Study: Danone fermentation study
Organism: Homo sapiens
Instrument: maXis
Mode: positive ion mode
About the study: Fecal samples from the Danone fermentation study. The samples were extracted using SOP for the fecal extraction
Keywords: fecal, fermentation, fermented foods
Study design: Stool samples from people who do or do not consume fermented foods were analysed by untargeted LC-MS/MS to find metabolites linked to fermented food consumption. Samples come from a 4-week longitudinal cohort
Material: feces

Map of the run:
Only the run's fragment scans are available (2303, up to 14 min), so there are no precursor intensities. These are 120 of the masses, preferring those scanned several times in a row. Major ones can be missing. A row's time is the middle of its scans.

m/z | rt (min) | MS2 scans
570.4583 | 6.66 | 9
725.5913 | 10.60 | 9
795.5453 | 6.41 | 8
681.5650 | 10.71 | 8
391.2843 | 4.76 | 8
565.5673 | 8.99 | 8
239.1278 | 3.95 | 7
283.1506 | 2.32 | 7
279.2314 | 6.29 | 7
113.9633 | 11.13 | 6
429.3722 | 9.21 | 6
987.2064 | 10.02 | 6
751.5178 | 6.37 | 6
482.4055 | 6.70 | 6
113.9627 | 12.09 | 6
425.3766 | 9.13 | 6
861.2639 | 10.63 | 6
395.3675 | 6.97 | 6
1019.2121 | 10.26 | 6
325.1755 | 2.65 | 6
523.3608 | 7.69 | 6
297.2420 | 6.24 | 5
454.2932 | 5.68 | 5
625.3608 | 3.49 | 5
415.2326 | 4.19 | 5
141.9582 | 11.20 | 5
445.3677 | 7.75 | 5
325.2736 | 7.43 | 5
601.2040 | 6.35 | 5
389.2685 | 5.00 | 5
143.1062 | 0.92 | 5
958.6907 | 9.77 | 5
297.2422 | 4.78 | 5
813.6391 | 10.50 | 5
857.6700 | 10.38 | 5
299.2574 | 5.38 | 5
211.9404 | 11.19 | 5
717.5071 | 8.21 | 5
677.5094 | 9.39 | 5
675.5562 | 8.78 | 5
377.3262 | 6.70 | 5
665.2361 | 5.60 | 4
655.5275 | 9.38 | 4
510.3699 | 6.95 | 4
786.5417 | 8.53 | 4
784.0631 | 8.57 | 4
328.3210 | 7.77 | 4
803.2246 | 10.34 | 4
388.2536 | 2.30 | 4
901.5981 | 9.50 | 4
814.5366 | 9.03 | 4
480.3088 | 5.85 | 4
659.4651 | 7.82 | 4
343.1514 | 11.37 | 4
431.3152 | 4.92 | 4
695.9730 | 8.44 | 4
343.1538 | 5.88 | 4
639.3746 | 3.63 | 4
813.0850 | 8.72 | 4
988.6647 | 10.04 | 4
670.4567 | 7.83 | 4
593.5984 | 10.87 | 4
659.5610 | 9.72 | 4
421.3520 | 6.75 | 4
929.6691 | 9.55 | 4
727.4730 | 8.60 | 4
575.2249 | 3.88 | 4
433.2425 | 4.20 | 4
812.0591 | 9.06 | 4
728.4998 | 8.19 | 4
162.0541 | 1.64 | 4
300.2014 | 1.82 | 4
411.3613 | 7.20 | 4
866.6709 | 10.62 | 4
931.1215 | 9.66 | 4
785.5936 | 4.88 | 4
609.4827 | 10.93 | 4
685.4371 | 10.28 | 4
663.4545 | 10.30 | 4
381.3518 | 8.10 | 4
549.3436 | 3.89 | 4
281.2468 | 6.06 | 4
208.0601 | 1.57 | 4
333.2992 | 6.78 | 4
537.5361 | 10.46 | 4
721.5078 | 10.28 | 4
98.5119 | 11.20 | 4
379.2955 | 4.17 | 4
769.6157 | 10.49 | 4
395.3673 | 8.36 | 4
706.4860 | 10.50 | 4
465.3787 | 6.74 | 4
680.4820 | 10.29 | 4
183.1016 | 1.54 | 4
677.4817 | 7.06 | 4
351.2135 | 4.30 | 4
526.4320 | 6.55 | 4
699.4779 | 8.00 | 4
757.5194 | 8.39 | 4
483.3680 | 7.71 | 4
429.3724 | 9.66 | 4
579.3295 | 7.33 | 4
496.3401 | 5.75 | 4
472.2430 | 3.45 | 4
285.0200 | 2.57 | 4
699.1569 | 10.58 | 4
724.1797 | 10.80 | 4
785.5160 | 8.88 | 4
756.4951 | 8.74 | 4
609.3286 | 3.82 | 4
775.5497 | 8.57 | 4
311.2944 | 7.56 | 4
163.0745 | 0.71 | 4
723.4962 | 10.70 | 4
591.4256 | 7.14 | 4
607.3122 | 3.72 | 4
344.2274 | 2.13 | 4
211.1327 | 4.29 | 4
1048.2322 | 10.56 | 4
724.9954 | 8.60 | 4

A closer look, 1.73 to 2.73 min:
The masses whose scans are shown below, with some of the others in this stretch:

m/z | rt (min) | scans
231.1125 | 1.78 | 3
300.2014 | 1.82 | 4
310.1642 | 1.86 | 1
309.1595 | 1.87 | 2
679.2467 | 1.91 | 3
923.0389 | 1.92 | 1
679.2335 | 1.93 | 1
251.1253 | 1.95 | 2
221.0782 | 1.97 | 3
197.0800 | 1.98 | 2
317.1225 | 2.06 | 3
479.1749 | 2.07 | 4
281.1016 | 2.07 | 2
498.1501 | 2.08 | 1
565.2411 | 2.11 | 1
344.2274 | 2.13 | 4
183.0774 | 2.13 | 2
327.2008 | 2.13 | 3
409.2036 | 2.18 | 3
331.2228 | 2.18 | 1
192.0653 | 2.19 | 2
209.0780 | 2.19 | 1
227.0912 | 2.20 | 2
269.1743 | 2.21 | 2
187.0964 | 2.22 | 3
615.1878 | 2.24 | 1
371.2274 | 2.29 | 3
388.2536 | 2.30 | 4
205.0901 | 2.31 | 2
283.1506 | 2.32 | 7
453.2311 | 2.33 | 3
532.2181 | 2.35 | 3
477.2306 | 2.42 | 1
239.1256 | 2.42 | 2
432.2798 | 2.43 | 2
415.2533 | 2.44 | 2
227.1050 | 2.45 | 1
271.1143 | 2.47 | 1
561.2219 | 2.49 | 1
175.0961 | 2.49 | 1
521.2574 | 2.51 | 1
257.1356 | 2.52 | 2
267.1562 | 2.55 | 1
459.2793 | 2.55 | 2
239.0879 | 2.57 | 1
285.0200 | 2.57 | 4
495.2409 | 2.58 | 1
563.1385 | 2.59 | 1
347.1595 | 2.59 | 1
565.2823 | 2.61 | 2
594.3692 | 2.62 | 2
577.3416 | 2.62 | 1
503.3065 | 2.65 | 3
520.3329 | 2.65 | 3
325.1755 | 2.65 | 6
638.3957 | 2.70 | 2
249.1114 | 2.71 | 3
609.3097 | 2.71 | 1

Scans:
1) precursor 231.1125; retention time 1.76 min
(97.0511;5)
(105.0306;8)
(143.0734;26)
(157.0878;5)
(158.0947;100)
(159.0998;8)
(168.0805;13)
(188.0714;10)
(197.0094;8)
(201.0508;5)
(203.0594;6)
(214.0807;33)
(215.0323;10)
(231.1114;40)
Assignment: Likely formula C13H14N2O2 ([M+H]+, ion C13H15N2O2+). This scan alone may not settle the call.
Peaks:
- m/z 143.0734 C10H9N+•
- m/z 158.0947 C11H12N+ loss of C2H3NO2
- m/z 168.0805 C12H10N+ loss of CH5NO2
- m/z 188.0714 C11H10NO2+ loss of C2H5N
- m/z 231.1114 precursor
Ranked candidates for C13H14N2O2 [M+H]+:
- Tetrahydroharman-3-carboxylic acid, CC1NC(C(=O)O)Cc2c1[nH]c1ccccc21, p=40%
- CC1Cc2c([nH]c3ccccc23)C(C(=O)O)N1, p=3%
- other, p=57%

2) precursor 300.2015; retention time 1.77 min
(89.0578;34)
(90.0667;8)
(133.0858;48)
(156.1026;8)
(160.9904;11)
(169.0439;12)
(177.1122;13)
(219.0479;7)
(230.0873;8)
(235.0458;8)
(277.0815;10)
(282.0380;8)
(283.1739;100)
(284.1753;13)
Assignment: [M+NH4]+ of C12H26O7; best candidate, uncertain: Hexaethylene glycol, OCCOCCOCCOCCOCCOCCO. This scan alone may not settle the call.
Peaks:
- m/z 133.0858 C6H13O3+
- m/z 283.1739 C12H27O7+ loss of NH3
Ranked candidates for C12H26O7 [M+NH4]+:
- Hexaethylene glycol, OCCOCCOCCOCCOCCOCCO, p=54%
- other, p=46%

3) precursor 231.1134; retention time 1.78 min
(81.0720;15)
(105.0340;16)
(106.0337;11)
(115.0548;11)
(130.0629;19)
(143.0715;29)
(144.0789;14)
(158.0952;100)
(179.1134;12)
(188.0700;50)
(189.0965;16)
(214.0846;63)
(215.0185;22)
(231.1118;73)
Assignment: Tentatively Tetrahydroharman-3-carboxylic acid, CC1NC(C(=O)O)Cc2c1[nH]c1ccccc21 or a related isomer (C13H14N2O2, [M+H]+).
Peaks:
- m/z 105.0340 C7H5O+
- m/z 115.0548 C9H7+
- m/z 143.0715 C10H9N+•
- m/z 158.0952 C11H12N+ loss of C2H3NO2
- m/z 188.0700 C11H10NO2+ loss of C2H5N
- m/z 214.0846 C13H12NO2+ loss of NH3
- m/z 231.1118 precursor
Ranked candidates for C13H14N2O2 [M+H]+:
- Tetrahydroharman-3-carboxylic acid, CC1NC(C(=O)O)Cc2c1[nH]c1ccccc21, p=32%
- CC1Cc2c([nH]c3ccccc23)C(C(=O)O)N1, p=5%
- other, p=63%

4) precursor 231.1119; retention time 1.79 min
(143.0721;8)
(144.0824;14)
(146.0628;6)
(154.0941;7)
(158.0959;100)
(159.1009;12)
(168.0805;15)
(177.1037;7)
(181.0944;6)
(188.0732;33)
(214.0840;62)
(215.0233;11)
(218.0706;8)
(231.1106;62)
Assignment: Tentatively Tetrahydroharman-3-carboxylic acid, CC1NC(C(=O)O)Cc2c1[nH]c1ccccc21 or a related isomer (C13H14N2O2, [M+H]+).
Peaks:
- m/z 158.0959 C11H12N+ loss of C2H3NO2
- m/z 168.0805 C12H10N+ loss of CH5NO2
- m/z 214.0840 C13H12NO2+ loss of NH3
- m/z 231.1106 precursor
Ranked candidates for C13H14N2O2 [M+H]+:
- Tetrahydroharman-3-carboxylic acid, CC1NC(C(=O)O)Cc2c1[nH]c1ccccc21, p=43%
- other, p=57%

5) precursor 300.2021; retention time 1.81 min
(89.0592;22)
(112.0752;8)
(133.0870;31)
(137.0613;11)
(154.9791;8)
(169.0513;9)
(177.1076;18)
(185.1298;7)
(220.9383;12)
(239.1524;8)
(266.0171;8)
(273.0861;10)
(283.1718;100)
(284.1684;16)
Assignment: Tentative composition C12H30NO7+. This scan alone may not settle the call.

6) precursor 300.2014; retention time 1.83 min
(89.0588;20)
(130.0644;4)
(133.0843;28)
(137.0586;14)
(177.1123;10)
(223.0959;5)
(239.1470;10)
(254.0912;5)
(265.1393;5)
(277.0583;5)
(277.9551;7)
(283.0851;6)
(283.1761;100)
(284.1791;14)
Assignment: [M+NH4]+ of C12H26O7; best candidate, uncertain: Hexaethylene glycol, OCCOCCOCCOCCOCCOCCO. This scan alone may not settle the call.
Peaks:
- m/z 89.0588 C4H9O2+
- m/z 137.0586 C8H9O2+
- m/z 239.1470 C10H23O6+ loss of C2H7NO
- m/z 283.1761 C12H27O7+ loss of NH3
Ranked candidates for C12H26O7 [M+NH4]+:
- Hexaethylene glycol, OCCOCCOCCOCCOCCOCCO, p=54%
- other, p=46%

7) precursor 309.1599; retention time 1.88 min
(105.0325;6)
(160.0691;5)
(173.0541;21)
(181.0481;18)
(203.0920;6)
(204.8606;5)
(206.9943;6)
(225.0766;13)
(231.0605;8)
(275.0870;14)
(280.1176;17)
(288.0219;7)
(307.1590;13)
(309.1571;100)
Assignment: No formula scored well. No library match.

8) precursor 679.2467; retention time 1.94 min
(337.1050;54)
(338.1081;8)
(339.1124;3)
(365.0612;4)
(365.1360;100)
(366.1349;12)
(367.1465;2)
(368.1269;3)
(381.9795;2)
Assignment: Tentative composition C35H35N8O5S+. This scan alone may not settle the call.
Ranked candidates for C35H34N8O5S [M+H]+:
- [C-]#[N+]C(=Cc1cc2c(s1)-c1ccc(N(C)CCOC(=O)NCc3ccc(COc4nc(N)nc5nc[nH]c45)cc3)cc1C2(C)C)C(=O)OC, p=19%
- COC(=O)C(C#N)=Cc1cc2c(s1)-c1ccc(N(C)CCOC(=O)NCc3ccc(COc4nc(N)nc5nc[nH]c45)cc3)cc1C2(C)C, p=10%
- other, p=71%

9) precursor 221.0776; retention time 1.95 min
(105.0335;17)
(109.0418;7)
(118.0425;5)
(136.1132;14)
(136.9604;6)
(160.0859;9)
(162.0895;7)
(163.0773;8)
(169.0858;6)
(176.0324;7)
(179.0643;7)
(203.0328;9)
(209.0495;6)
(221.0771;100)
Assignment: Tentative composition C10H14NaO4+. This scan alone may not settle the call.

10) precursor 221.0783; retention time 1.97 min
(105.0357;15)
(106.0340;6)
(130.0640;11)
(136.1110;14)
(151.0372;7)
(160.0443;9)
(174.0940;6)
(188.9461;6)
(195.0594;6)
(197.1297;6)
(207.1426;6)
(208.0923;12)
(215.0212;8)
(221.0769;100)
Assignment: Tentative composition C10H14NaO4+. This scan alone may not settle the call.

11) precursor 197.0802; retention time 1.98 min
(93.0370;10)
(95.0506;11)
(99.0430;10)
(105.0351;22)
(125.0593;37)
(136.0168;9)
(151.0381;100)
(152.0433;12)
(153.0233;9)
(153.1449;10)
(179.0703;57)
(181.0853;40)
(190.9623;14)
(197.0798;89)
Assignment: Likely formula C10H12O4 ([M+H]+, ion C10H13O4+). Likely class: Organooxygen compounds. This scan alone may not settle the call.
Peaks:
- m/z 99.0430 C5H7O2+ loss of C5H6O2
- m/z 125.0593 C7H9O2+ loss of C3H4O2
- m/z 151.0381 C8H7O3+ loss of C2H6O
- m/z 179.0703 C10H11O3+ loss of H2O
- m/z 197.0798 precursor
Ranked candidates for C10H12O4 [M+H]+:
- beta-Hydroxypropiovanillone, COc1cc(C(=O)CCO)ccc1O, p=11%
- other, p=89%

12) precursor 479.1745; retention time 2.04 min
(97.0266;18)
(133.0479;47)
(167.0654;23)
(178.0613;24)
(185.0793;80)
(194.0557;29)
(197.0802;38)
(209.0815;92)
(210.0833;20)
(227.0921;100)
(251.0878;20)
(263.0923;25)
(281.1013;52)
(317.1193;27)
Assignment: [M+H]+ of C20H30O13; probably Kelampayoside A, COc1cc(OC2OC(COC3OCC(O)(CO)C3O)C(O)C(O)C2O)cc(OC)c1OC or a near isomer. Likely class: Organooxygen compounds.
Peaks:
- m/z 133.0479 C5H9O4+
- m/z 178.0613 C10H10O3+•
- m/z 185.0793 C9H13O4+
- m/z 194.0557 C10H10O4+•
- m/z 197.0802 C10H13O4+
- m/z 209.0815 C11H13O4+
- m/z 227.0921 C11H15O5+
- m/z 263.0923 C14H15O5+
- m/z 281.1013 C14H17O6+
Ranked candidates for C20H30O13 [M+H]+:
- Kelampayoside A, COc1cc(OC2OC(COC3OCC(O)(CO)C3O)C(O)C(O)C2O)cc(OC)c1OC, p=23%
- COc1cc(OC2OC(COC3OCC(O)C(O)C3O)C(O)C(O)C2O)cc(OC)c1OC, p=3%
- other, p=74%

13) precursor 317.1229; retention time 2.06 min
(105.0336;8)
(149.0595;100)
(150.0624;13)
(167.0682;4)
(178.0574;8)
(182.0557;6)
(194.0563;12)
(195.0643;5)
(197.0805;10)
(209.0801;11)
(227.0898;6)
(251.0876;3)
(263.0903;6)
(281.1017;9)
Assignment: Tentative composition C14H21O8+. Possibly formed in the source.
Peaks:
- m/z 105.0336 C7H5O+
- m/z 149.0595 C9H9O2+
- m/z 194.0563 C10H10O4+•
- m/z 195.0643 C10H11O4+
- m/z 197.0805 C10H13O4+
- m/z 209.0801 C11H13O4+
- m/z 227.0898 C11H15O5+ loss of C3H6O3
- m/z 263.0903 C14H15O5+ loss of 3 H2O
- m/z 281.1017 C14H17O6+ loss of 2 H2O

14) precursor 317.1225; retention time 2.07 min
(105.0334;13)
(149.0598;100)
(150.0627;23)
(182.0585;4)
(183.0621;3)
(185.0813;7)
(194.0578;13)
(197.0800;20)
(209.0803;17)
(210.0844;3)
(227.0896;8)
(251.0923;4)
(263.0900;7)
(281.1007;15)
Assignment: Tentative composition C14H21O8+. Possibly formed in the source.
Peaks:
- m/z 105.0334 C7H5O+
- m/z 149.0598 C9H9O2+
- m/z 185.0813 C9H13O4+
- m/z 194.0578 C10H10O4+•
- m/z 197.0800 C10H13O4+
- m/z 209.0803 C11H13O4+
- m/z 227.0896 C11H15O5+ loss of C3H6O3
- m/z 251.0923 C13H15O5+
- m/z 263.0900 C14H15O5+ loss of 3 H2O
- m/z 281.1007 C14H17O6+ loss of 2 H2O

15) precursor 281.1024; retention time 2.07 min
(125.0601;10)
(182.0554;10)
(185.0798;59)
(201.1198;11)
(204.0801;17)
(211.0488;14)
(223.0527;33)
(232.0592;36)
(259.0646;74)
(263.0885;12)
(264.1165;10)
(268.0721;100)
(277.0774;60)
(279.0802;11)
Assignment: Low-mass fragments fit 125.0601 C7H9O2+. No formula scored well. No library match.

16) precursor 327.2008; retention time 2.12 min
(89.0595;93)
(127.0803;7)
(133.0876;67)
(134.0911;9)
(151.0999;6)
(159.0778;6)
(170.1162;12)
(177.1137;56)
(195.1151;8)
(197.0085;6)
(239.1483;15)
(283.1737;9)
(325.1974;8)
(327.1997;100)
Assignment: Ion formula C14H31O8+; adduct and structure open. This scan alone may not settle the call.

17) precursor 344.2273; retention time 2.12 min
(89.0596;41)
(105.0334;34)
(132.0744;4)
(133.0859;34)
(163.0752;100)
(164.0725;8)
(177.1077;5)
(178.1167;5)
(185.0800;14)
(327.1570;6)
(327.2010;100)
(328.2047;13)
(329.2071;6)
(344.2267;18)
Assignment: Likely heptaethylene glycol, OCCOCCOCCOCCOCCOCCOCCO (C14H30O8, [M+NH4]+).
Peaks:
- m/z 89.0596 C4H9O2+ (piece *CCOCCO)
- m/z 105.0334 C7H5O+
- m/z 133.0859 C6H13O3+ (piece *CCOCCOCCO)
- m/z 163.0752 C10H11O2+
- m/z 185.0800 C9H13O4+
- m/z 327.2010 C14H31O8+ loss of NH3
- m/z 344.2267 precursor
Ranked candidates for C14H30O8 [M+NH4]+:
- heptaethylene glycol, OCCOCCOCCOCCOCCOCCOCCO, p=90%
- other, p=10%

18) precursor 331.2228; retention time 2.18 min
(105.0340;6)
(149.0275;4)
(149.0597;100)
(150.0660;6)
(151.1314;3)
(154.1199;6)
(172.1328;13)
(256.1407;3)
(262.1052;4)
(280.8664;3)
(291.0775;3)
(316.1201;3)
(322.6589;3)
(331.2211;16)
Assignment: Ranked ion formulas (unconfirmed): C16H31N2O5+, score 0.18. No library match.

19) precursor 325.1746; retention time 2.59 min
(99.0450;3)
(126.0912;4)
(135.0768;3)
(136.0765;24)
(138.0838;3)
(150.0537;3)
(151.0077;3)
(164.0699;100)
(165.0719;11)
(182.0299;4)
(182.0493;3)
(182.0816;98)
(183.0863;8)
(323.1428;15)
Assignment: Tentative composition C16H25N2O5+. This scan alone may not settle the call.
Peaks:
- m/z 164.0699 C9H10NO2+
- m/z 182.0816 C9H12NO3+

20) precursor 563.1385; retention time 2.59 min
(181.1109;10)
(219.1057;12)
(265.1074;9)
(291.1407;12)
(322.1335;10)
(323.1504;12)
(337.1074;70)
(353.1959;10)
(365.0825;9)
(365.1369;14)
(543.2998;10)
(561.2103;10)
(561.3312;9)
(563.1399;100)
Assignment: Tentative composition C24H28NaO14+. This scan alone may not settle the call.

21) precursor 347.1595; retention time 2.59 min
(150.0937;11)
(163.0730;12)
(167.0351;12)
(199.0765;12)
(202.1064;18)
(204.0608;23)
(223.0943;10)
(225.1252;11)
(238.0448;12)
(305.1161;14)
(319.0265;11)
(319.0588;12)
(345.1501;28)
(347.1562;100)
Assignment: Tentative composition C16H24N2NaO5+. This ion alone may not settle the call.

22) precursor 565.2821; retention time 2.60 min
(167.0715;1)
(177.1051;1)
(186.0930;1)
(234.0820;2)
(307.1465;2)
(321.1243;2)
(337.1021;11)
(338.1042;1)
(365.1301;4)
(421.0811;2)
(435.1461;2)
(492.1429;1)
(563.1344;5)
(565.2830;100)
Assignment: Ion formula C24H46NaO13+; adduct and structure open. This ion alone may not settle the call.

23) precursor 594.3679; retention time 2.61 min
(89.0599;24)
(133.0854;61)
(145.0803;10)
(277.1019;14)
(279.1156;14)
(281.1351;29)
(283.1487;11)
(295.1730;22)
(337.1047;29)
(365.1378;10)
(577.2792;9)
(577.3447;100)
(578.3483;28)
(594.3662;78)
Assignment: Likely formula C25H52O14 ([M+NH4]+, ion C25H56NO14+). Likely class: Glycerolipids. This scan alone may not settle the call.
Peaks:
- m/z 89.0599 C4H9O2+
- m/z 133.0854 C6H13O3+
- m/z 283.1487 C22H19+
- m/z 295.1730 C13H27O7+
- m/z 577.3447 C25H53O14+ loss of NH3
- m/z 594.3662 precursor

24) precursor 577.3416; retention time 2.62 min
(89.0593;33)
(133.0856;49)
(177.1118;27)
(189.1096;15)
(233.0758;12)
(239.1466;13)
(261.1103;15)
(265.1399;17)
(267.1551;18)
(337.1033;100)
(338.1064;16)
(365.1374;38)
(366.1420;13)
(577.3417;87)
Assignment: Appears at about the same time as scan 23, and together they fit one molecule, C25H52O14, as [M+NH4]+ there and [M+H]+ here. So this ion is probably C25H53O14+.

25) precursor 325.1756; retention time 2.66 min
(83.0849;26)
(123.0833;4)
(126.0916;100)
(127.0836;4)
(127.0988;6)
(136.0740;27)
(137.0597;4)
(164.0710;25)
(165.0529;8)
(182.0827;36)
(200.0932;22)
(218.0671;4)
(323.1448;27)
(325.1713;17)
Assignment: Likely formula C16H24N2O5 ([M+H]+, ion C16H25N2O5+). This scan alone may not settle the call.
Peaks:
- m/z 83.0849 C6H11+
- m/z 126.0916 C7H12NO+
- m/z 164.0710 C9H10NO2+
- m/z 165.0529 C9H9O3+
- m/z 325.1713 precursor

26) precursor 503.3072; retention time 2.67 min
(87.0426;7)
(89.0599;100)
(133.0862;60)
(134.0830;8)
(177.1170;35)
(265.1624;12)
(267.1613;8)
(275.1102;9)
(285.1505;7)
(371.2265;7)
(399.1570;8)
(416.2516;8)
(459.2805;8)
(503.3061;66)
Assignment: Likely undecaethylene glycol, OCCOCCOCCOCCOCCOCCOCCOCCOCCOCCOCCO (C22H46O12, [M+H]+).
Peaks:
- m/z 87.0426 C4H7O2+
- m/z 89.0599 C4H9O2+ (piece *CCOCCO)
- m/z 133.0862 C6H13O3+ (piece *CCOCCOCCO)
- m/z 265.1624 C12H25O6+ (piece *CCOCCOCCOCCOCCOCCO)
- m/z 275.1102 C12H19O7+
- m/z 371.2265 C16H35O9+ (piece *OCCOCCOCCOCCOCCOCCOCCOCCO)
- m/z 459.2805 C20H43O11+ loss of C2H4O
- m/z 503.3061 precursor
Ranked candidates for C22H46O12 [M+H]+:
- undecaethylene glycol, OCCOCCOCCOCCOCCOCCOCCOCCOCCOCCOCCO, p=83%
- other, p=17%

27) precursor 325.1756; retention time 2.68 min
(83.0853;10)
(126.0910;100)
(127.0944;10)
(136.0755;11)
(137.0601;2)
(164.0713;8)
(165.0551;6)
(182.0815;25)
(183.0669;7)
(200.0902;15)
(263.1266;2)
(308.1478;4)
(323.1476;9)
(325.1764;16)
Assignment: Tentative composition C16H25N2O5+.
Peaks:
- m/z 83.0853 C6H11+
- m/z 126.0910 C7H12NO+
- m/z 136.0755 C8H10NO+
- m/z 165.0551 C9H9O3+
- m/z 182.0815 C9H12NO3+
- m/z 200.0902 C9H14NO4+
- m/z 325.1764 precursor

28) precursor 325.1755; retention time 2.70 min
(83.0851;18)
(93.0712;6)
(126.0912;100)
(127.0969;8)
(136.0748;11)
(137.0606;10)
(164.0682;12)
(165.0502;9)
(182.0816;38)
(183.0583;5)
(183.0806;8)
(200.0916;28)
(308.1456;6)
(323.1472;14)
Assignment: Tentative composition C16H25N2O5+.
Peaks:
- m/z 83.0851 C6H11+
- m/z 126.0912 C7H12NO+
- m/z 136.0748 C8H10NO+
- m/z 165.0502 C4H9N2O5+
- m/z 182.0816 C9H12NO3+
- m/z 183.0806 C13H11O+
- m/z 200.0916 C9H14NO4+

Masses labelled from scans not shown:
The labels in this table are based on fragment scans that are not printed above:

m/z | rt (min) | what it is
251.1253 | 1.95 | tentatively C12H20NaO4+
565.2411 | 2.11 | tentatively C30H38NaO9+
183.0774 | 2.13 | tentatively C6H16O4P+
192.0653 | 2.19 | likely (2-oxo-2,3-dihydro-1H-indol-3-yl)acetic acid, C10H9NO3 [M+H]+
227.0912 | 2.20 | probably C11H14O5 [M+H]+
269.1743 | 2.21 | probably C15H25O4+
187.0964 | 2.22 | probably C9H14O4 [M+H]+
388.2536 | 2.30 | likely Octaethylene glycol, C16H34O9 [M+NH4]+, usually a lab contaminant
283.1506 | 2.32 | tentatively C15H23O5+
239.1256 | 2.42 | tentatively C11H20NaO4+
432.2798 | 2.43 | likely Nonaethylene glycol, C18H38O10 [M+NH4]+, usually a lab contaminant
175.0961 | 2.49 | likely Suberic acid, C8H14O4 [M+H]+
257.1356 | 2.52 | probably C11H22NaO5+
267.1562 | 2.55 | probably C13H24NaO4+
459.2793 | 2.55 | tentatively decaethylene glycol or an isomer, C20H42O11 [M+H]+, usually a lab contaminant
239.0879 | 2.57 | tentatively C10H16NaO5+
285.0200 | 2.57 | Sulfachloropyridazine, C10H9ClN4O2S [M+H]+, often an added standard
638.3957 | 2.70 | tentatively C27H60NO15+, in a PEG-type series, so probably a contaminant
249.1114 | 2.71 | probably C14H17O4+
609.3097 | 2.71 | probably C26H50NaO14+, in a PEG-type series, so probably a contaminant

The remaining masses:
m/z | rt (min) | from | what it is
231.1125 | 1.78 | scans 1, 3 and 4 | tentatively Tetrahydroharman-3-carboxylic acid or an isomer, C13H14N2O2 [M+H]+
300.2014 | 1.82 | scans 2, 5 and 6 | tentatively Hexaethylene glycol, C12H26O7 [M+NH4]+, usually a lab contaminant
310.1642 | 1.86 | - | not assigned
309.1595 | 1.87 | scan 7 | not assigned
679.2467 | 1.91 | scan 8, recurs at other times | tentatively C35H35N8O5S+ (perhaps background, or a peak's tail)
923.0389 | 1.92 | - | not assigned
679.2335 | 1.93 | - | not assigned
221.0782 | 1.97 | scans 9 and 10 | tentatively C10H14NaO4+
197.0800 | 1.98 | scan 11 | probably C10H12O4 [M+H]+
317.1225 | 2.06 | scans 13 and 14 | tentatively C14H21O8+
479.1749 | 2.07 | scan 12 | likely Kelampayoside A or an isomer, C20H30O13 [M+H]+
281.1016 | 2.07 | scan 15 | not assigned
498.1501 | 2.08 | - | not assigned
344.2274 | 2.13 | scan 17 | likely heptaethylene glycol, C14H30O8 [M+NH4]+, usually a lab contaminant
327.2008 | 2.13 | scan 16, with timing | probably [M+H]+ of the molecule that gives 344.2274 (likely heptaethylene glycol), usually a lab contaminant
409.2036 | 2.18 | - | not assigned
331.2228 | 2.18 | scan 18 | not assigned
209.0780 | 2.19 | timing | probably [M+Na]+ of the molecule that gives 187.0964 (C9H14O4)
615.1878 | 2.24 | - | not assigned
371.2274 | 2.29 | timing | probably [M+H]+ of the molecule that gives 388.2536 (likely Octaethylene glycol), usually a lab contaminant
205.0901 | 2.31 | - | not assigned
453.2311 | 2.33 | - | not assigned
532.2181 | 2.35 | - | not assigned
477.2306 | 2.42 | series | likely an ethoxylated polymer, one of a series with steps of C2H4O
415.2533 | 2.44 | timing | probably [M+H]+ of the molecule that gives 432.2798 (likely Nonaethylene glycol), usually a lab contaminant
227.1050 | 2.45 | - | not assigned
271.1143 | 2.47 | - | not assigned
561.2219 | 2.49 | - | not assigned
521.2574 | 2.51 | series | likely an ethoxylated polymer, one of a series with steps of C2H4O
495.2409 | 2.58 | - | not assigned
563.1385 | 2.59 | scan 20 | tentatively C24H28NaO14+
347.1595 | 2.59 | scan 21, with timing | probably [M+Na]+ of the molecule that gives 325.1755 (C16H24N2O5)
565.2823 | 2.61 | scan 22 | probably C24H46NaO13+, in a PEG-type series, so probably a contaminant
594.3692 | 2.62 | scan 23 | probably C25H52O14 [M+NH4]+, in a PEG-type series, so probably a contaminant
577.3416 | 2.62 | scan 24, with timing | probably [M+H]+ of the molecule that gives 594.3692 (C25H52O14), in a PEG-type series, so probably a contaminant
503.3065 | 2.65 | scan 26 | likely undecaethylene glycol, C22H46O12 [M+H]+, usually a lab contaminant
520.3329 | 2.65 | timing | probably [M+NH4]+ of the molecule that gives 503.3065 (likely undecaethylene glycol), usually a lab contaminant
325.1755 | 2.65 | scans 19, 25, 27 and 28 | probably C16H24N2O5 [M+H]+

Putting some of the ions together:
- At 2.13 min, 2 masses probably come from one molecule, likely heptaethylene glycol (C14H30O8), usually a lab contaminant: 344.2274 [M+NH4]+ and 327.2008 [M+H]+.
- At 2.22 min, 2 masses probably come from one molecule, C9H14O4: 187.0964 [M+H]+ and 209.0780 [M+Na]+.
- At 2.30 min, 2 masses probably come from one molecule, likely Octaethylene glycol (C16H34O9), usually a lab contaminant: 388.2536 [M+NH4]+ and 371.2274 [M+H]+.
- At 2.43 min, 2 masses probably come from one molecule, likely Nonaethylene glycol (C18H38O10), usually a lab contaminant: 432.2798 [M+NH4]+ and 415.2533 [M+H]+.
- At 2.62 min, 2 masses probably come from one molecule, C25H52O14, in a PEG-type series, so probably a contaminant: 594.3692 [M+NH4]+ and 577.3416 [M+H]+.
- At 2.65 min, 2 masses probably come from one molecule, likely undecaethylene glycol (C22H46O12), usually a lab contaminant: 503.3065 [M+H]+ and 520.3329 [M+NH4]+.
- At 2.65 min, 2 masses probably come from one molecule, C16H24N2O5: 325.1755 [M+H]+ and 347.1595 [M+Na]+.